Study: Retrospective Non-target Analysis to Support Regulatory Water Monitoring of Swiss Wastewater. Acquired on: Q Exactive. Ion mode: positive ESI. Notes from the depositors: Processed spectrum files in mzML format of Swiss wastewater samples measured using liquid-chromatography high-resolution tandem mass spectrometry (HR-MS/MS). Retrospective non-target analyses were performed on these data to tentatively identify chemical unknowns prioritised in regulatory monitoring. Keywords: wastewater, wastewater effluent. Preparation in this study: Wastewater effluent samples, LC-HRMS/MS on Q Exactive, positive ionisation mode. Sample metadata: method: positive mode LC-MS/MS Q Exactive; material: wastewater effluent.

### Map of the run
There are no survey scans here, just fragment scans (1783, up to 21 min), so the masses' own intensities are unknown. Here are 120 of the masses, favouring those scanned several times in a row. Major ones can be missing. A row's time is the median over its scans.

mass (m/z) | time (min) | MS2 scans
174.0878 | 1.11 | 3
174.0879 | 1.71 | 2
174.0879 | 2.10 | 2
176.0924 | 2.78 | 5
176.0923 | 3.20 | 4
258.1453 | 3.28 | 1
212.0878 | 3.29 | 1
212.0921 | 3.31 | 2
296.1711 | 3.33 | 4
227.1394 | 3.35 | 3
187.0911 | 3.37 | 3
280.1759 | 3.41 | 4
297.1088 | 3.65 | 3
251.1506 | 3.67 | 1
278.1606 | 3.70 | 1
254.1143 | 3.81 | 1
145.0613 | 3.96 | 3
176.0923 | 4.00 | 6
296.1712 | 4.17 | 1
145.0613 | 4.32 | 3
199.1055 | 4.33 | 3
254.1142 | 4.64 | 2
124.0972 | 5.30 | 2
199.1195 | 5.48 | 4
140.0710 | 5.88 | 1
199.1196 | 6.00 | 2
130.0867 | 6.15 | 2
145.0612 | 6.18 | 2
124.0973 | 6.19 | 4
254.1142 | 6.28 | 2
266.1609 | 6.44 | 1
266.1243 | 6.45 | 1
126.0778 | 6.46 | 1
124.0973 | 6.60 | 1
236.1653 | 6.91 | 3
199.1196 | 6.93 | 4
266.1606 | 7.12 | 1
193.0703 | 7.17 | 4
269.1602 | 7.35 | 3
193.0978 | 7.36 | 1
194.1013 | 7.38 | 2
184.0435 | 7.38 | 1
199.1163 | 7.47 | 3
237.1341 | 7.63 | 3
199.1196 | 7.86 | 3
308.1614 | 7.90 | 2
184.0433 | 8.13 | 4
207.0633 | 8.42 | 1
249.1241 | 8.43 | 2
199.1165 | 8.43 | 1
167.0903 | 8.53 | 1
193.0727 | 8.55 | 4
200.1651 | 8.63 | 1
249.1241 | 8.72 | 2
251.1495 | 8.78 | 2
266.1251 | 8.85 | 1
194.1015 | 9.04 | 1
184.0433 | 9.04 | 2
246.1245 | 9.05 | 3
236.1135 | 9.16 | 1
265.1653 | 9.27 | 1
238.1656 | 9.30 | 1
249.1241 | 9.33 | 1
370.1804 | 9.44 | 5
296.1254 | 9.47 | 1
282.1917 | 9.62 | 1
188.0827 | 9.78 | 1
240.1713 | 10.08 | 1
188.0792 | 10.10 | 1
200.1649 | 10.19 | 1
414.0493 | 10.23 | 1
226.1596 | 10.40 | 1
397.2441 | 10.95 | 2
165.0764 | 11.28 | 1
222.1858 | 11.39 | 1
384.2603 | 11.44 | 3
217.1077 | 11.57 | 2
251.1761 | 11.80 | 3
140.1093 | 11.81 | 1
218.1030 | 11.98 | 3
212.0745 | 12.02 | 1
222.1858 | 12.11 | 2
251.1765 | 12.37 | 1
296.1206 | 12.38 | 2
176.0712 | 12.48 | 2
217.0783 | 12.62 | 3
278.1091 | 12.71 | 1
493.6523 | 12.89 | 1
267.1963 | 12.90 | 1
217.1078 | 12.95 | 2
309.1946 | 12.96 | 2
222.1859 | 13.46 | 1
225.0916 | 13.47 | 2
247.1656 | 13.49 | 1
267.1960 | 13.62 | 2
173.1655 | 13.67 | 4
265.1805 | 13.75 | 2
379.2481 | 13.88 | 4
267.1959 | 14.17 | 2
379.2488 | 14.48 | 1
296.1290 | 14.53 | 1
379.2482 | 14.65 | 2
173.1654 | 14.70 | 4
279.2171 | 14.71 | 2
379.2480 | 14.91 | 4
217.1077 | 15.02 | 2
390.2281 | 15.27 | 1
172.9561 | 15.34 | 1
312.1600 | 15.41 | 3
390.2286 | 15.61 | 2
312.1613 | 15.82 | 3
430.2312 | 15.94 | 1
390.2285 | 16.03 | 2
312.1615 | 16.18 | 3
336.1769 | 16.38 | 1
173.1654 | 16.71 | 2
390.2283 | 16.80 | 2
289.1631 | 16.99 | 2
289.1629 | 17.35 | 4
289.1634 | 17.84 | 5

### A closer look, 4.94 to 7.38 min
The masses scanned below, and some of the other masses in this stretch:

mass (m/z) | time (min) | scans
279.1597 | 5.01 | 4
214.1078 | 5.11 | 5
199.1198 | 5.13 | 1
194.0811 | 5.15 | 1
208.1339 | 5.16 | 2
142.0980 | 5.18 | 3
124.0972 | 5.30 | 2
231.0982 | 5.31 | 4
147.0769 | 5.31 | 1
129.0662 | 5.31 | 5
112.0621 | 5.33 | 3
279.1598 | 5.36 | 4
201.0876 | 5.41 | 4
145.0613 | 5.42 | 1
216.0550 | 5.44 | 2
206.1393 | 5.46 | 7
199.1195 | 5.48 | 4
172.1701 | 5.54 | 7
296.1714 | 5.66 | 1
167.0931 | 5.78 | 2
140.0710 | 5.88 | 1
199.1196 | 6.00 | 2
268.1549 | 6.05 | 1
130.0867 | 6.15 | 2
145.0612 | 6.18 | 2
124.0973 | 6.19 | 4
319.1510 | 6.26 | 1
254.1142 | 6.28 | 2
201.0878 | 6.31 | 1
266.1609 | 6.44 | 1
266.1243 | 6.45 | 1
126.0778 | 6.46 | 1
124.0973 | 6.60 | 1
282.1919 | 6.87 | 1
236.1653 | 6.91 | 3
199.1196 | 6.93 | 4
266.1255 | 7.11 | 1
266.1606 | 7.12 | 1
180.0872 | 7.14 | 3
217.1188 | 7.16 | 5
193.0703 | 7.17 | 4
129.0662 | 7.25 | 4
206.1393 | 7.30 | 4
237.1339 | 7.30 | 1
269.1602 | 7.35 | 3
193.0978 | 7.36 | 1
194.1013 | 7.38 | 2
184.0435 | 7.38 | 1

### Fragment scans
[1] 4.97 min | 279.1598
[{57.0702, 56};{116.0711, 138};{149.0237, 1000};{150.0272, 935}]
Tentatively Dibutyl phthalate, CCCCOC(=O)c1ccccc1C(=O)OCCCC or a related isomer (C16H22O4, [M+H]+). Much of the strong signal is not assigned to this ion.

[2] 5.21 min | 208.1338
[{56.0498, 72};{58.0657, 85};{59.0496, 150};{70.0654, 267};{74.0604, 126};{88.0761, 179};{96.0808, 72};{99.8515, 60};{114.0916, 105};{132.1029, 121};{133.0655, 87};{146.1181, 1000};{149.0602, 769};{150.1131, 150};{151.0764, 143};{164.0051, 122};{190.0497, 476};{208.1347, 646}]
Composition C12H18NO2+; not identified further.
Annotated peaks: 56.0498 C3H6N+; 58.0657 C3H8N+; 59.0496 C3H7O+; 70.0654 C4H8N+; 74.0604 C3H8NO+; 88.0761 C4H10NO+; 96.0808 C6H10N+; 114.0916 C6H12NO+; 132.1029 C6H14NO2+; 133.0655 C9H9O+; 149.0602 C9H9O2+; 151.0764 C9H11O2+; 208.1347 C12H18NO2+ (precursor)

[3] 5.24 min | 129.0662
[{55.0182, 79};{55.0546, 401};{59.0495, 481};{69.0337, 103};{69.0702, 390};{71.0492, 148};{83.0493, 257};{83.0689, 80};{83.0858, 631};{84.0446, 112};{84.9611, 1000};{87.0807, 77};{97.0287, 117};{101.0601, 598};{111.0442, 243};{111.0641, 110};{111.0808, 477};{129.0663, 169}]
Composition C5H9N2O2+; not identified further.

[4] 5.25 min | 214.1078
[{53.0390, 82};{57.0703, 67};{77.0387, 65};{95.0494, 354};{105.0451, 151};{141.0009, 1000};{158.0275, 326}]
Best ion formula, uncertain: C10H16NO4+. This spectrum alone may not be enough to confirm it. Much of the strong signal is not assigned to this ion.

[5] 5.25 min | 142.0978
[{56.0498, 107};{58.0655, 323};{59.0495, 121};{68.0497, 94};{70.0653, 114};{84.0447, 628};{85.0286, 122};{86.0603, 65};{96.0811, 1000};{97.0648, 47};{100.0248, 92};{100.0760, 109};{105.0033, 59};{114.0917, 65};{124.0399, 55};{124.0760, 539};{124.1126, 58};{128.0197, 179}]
C6H12N3O+; most likely C6H11N3O as [M+H]+. No structure assigned.

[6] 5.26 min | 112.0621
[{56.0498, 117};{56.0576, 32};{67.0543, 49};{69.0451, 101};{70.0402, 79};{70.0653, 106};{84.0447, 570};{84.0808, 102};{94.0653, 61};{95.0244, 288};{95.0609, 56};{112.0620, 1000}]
Composition C3H6N5+; not identified further.

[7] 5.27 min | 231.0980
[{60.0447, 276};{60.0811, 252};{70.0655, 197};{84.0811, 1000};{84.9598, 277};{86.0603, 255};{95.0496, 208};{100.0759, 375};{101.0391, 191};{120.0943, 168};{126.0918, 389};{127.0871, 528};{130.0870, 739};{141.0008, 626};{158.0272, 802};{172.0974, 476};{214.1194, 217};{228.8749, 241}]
Best ion formula, uncertain: C9H15N2O5+. This spectrum alone may not be enough to confirm it.
Chance of each structure for C9H14N2O5 [M+H]+: 38% H-Pro-Asp-OH, O=C(O)CC(NC(=O)C1CCCN1)C(=O)O; 62% other
Annotated peaks: 60.0447 C2H6NO+; 60.0811 C3H10N+; 70.0655 C4H8N+; 84.0811 C5H10N+; 86.0603 C4H8NO+; 95.0496 C6H7O+; 100.0759 C5H10NO+; 101.0391 C8H5+; 126.0918 C7H12NO+; 127.0871 C6H11N2O+; 130.0870 C6H12NO2+; 172.0974 C8H14NO3+

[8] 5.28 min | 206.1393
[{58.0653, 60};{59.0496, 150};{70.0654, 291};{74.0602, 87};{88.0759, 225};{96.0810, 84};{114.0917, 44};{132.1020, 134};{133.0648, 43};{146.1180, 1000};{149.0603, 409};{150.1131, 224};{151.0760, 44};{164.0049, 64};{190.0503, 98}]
C9H20NO4+; most likely C9H19NO4 as [M+H]+. No structure assigned.
Annotated peaks: 58.0653 C3H8N+; 59.0496 C3H7O+; 70.0654 C4H8N+; 74.0602 C3H8NO+; 88.0759 C4H10NO+; 96.0810 C6H10N+; 114.0917 C6H12NO+; 132.1020 C6H14NO2+; 146.1180 C7H16NO2+; 150.1131 C6H16NO3+

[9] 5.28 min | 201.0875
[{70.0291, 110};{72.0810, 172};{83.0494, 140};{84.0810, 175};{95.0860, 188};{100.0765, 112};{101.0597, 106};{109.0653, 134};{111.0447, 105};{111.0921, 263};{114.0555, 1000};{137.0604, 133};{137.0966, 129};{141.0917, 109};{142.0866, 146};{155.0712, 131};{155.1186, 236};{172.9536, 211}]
Best ion formula, uncertain: C8H13N2O4+.
Annotated peaks: 70.0291 C3H4NO+; 72.0810 C4H10N+; 83.0494 C5H7O+; 84.0810 C5H10N+; 95.0860 C7H11+; 100.0765 C5H10NO+; 101.0597 C5H9O2+; 109.0653 C7H9O+; 111.0447 C6H7O2+; 111.0921 C6H11N2+; 114.0555 C5H8NO2+; 142.0866 C7H12NO2+

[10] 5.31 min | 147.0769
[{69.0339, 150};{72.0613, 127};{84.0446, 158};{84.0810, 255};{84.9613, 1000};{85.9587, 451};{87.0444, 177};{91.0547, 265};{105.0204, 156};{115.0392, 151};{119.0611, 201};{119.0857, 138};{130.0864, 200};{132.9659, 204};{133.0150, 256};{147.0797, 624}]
Best ion formula, uncertain: C5H11N2O3+.

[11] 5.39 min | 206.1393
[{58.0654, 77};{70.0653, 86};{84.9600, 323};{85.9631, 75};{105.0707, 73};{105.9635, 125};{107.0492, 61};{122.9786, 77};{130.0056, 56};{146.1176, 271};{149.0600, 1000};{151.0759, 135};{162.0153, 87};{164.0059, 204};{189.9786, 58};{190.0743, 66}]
Composition C9H20NO4+; not identified further. This scan alone may not settle the call. Much of the strong signal is not assigned to this ion.

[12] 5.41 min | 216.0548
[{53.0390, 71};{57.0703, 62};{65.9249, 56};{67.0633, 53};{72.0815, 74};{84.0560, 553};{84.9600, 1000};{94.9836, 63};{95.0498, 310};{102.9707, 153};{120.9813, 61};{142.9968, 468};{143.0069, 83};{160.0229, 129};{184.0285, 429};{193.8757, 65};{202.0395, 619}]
Losses from the precursor: CH4O to 184.0285. Fragments with one fitting formula: 95.0498 C6H7O+, 84.0560 C3H6N3+, 72.0815 C4H10N+, 57.0703 C4H9+, 53.0390 C4H5+. No formula scored well. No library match.

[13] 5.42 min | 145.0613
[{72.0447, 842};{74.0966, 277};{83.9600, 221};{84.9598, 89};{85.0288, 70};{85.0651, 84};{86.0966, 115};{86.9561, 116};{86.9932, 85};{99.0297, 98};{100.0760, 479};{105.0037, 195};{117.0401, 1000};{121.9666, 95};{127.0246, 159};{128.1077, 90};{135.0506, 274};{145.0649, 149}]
Best ion formula, uncertain: C5H9N2O3+. This scan alone may not settle the call. Much of the strong signal is not assigned to this ion.

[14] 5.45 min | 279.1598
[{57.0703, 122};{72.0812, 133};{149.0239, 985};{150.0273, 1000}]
C16H23O4+; most likely C16H22O4 as [M+H]+. No structure assigned. Much of the strong signal is not assigned to this ion.

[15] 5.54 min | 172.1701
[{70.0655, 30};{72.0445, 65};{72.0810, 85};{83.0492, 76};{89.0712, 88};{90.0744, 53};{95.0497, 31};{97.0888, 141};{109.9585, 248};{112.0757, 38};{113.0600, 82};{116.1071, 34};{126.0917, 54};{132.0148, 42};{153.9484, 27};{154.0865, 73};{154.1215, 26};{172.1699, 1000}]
Best ion formula, uncertain: C10H22NO+.

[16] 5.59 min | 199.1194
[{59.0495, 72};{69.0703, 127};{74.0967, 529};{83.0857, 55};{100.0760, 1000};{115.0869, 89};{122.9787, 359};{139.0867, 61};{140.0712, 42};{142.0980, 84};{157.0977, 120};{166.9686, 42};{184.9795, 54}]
C8H15N4O2+; most likely C8H14N4O2 as [M+H]+. No structure assigned.
Annotated peaks: 59.0495 C3H7O+; 69.0703 C5H9+; 74.0967 C4H12N+; 83.0857 C6H11+; 100.0760 C5H10NO+; 115.0869 C5H11N2O+; 139.0867 C7H11N2O+; 140.0712 C7H10NO2+; 142.0980 C6H12N3O+; 157.0977 C7H13N2O2+

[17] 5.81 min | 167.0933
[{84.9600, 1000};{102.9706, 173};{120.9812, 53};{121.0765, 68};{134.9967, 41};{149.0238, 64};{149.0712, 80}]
Fragments with one fitting formula: 121.0765 C7H9N2+. No formula scored well. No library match.

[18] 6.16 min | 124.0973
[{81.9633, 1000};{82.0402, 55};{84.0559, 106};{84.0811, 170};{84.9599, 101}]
No formula scored well. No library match.

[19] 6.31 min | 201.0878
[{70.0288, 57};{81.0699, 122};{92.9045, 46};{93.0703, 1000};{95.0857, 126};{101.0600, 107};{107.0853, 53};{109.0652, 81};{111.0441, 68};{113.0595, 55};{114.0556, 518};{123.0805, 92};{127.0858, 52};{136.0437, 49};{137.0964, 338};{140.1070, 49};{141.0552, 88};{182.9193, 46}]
Fragments with one fitting formula: 141.0552 C7H9O3+, 137.0964 C9H13O+, 123.0805 C8H11O+, 114.0556 C5H8NO2+, 111.0441 C6H7O2+, 109.0652 C7H9O+, 101.0600 C5H9O2+, 95.0857 C7H11+, 93.0703 C7H9+, 81.0699 C6H9+, 70.0288 C3H4NO+. No formula scored well. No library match.

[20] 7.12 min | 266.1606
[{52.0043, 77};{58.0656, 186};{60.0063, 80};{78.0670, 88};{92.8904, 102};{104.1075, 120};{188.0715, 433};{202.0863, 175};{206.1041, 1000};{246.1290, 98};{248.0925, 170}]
Best ion formula, uncertain: C11H24NO6+. This scan alone may not settle the call.

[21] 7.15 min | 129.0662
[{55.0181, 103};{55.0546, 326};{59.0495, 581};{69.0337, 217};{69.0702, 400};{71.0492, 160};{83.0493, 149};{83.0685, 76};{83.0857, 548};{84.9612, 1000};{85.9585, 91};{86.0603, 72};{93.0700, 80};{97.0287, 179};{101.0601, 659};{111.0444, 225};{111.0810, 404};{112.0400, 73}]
Composition C5H9N2O2+; not identified further.

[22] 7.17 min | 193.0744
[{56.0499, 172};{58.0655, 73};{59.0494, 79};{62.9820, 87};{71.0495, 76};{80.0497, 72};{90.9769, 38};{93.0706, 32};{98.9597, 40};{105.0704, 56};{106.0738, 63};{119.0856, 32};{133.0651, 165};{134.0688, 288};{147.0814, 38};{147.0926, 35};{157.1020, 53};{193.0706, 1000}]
Fragments with one fitting formula: 119.0856 C9H11+, 71.0495 C4H7O+, 59.0494 C3H7O+, 58.0655 C3H8N+, 56.0499 C3H6N+. No formula scored well. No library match.

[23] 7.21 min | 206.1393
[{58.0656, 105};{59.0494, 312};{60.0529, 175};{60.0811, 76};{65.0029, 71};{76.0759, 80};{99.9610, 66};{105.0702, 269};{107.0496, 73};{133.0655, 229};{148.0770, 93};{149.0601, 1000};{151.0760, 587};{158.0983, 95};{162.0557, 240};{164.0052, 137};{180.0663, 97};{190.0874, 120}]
Fragments with one fitting formula: 76.0759 C3H10NO+, 60.0811 C3H10N+, 59.0494 C3H7O+, 58.0656 C3H8N+. No formula scored well. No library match.

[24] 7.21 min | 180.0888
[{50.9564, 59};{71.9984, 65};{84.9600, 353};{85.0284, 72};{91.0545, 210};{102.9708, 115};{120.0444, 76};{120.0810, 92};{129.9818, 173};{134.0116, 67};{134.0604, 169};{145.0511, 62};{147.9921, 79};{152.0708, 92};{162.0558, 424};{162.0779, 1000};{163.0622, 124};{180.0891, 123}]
Losses from the precursor: H2O to 162.0779. Fragments with one fitting formula: 162.0779 C7H8N5+, 152.0708 C8H10NO2+, 120.0810 C8H10N+, 120.0444 C7H6NO+. No formula scored well. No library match.

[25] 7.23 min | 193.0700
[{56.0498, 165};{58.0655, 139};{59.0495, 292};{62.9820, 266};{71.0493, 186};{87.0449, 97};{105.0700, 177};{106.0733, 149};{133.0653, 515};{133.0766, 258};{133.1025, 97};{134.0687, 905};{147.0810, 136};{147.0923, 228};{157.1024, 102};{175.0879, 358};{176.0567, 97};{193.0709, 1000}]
Fragments with one fitting formula: 105.0700 C8H9+, 71.0493 C4H7O+, 59.0495 C3H7O+, 58.0655 C3H8N+, 56.0498 C3H6N+. No formula scored well. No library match.

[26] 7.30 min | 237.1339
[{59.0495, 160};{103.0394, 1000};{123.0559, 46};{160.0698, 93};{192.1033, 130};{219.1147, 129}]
C10H21O6+; most likely C10H20O6 as [M+H]+. No structure assigned.
Annotated peaks: 59.0495 C3H7O+; 103.0394 C4H7O3+

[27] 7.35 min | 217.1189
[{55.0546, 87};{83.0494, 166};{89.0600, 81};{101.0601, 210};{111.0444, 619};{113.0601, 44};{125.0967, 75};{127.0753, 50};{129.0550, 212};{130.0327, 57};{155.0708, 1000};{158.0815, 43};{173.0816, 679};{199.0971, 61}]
Best ion formula, uncertain: C9H17N2O4+. Another ion of the same compound would help confirm this.
Annotated peaks: 55.0546 C4H7+; 83.0494 C5H7O+; 89.0600 C4H9O2+; 101.0601 C5H9O2+; 111.0444 C6H7O2+; 113.0601 C6H9O2+; 125.0967 C8H13O+; 127.0753 C7H11O2+; 129.0550 C6H9O3+; 155.0708 C8H11O3+; 158.0815 C7H12NO3+; 173.0816 C8H13O4+

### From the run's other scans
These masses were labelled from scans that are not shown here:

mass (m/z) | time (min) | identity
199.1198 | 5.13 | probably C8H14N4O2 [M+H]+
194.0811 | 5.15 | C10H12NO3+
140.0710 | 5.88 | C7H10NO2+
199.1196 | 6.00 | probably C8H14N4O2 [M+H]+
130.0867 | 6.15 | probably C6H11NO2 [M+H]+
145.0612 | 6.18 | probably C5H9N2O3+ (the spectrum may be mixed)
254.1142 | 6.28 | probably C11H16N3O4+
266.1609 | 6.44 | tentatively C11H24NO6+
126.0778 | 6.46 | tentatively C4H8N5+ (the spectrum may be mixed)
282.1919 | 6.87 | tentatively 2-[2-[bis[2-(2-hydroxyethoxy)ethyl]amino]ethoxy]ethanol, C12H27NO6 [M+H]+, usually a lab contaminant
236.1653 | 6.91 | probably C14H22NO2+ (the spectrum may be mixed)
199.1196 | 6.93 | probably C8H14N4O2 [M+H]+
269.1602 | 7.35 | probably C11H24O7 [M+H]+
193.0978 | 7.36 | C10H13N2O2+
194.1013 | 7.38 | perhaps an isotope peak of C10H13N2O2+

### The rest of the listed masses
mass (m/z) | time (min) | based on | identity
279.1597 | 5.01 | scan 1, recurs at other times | tentatively Dibutyl phthalate or an isomer, C16H22O4 [M+H]+ (the spectrum may be mixed), usually a lab contaminant (perhaps background, or a peak's tail)
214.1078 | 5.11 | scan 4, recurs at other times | tentatively C10H16NO4+ (the spectrum may be mixed) (perhaps background, or a peak's tail)
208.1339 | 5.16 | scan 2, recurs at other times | C12H18NO2+ (perhaps background, or a peak's tail)
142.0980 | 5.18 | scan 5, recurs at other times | probably C6H11N3O [M+H]+ (perhaps background, or a peak's tail)
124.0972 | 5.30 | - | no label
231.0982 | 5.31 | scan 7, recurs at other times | tentatively C9H15N2O5+ (perhaps background, or a peak's tail)
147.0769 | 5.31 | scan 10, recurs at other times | tentatively C5H11N2O3+ (perhaps background, or a peak's tail)
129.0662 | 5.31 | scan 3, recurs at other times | probably C5H9N2O2+ (perhaps background, or a peak's tail)
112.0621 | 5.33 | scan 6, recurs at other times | probably C3H6N5+ (perhaps background, or a peak's tail)
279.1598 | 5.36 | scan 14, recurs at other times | probably C16H22O4 [M+H]+ (the spectrum may be mixed) (perhaps background, or a peak's tail)
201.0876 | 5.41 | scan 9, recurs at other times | tentatively C8H13N2O4+ (perhaps background, or a peak's tail)
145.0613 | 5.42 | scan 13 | tentatively C5H9N2O3+ (the spectrum may be mixed)
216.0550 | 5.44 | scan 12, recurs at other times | no label (perhaps background, or a peak's tail)
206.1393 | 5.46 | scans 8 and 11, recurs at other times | probably C9H19NO4 [M+H]+ (perhaps background, or a peak's tail)
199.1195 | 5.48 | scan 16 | probably C8H14N4O2 [M+H]+
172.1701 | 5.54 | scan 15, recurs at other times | tentatively C10H22NO+ (perhaps background, or a peak's tail)
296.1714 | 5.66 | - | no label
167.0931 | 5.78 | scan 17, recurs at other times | no label (perhaps background, or a peak's tail)
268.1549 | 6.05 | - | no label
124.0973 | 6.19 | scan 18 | no label
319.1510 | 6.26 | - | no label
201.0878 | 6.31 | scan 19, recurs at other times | no label (perhaps background, or a peak's tail)
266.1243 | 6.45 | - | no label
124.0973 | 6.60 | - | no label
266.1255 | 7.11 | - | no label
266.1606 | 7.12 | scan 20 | tentatively C11H24NO6+
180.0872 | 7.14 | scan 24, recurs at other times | no label (perhaps background, or a peak's tail)
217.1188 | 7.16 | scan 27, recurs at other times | tentatively C9H17N2O4+ (perhaps background, or a peak's tail)
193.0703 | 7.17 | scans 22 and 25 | no label
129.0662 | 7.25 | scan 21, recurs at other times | probably C5H9N2O2+ (perhaps background, or a peak's tail)
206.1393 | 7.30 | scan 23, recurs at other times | no label (perhaps background, or a peak's tail)
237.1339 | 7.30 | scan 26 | probably C10H20O6 [M+H]+
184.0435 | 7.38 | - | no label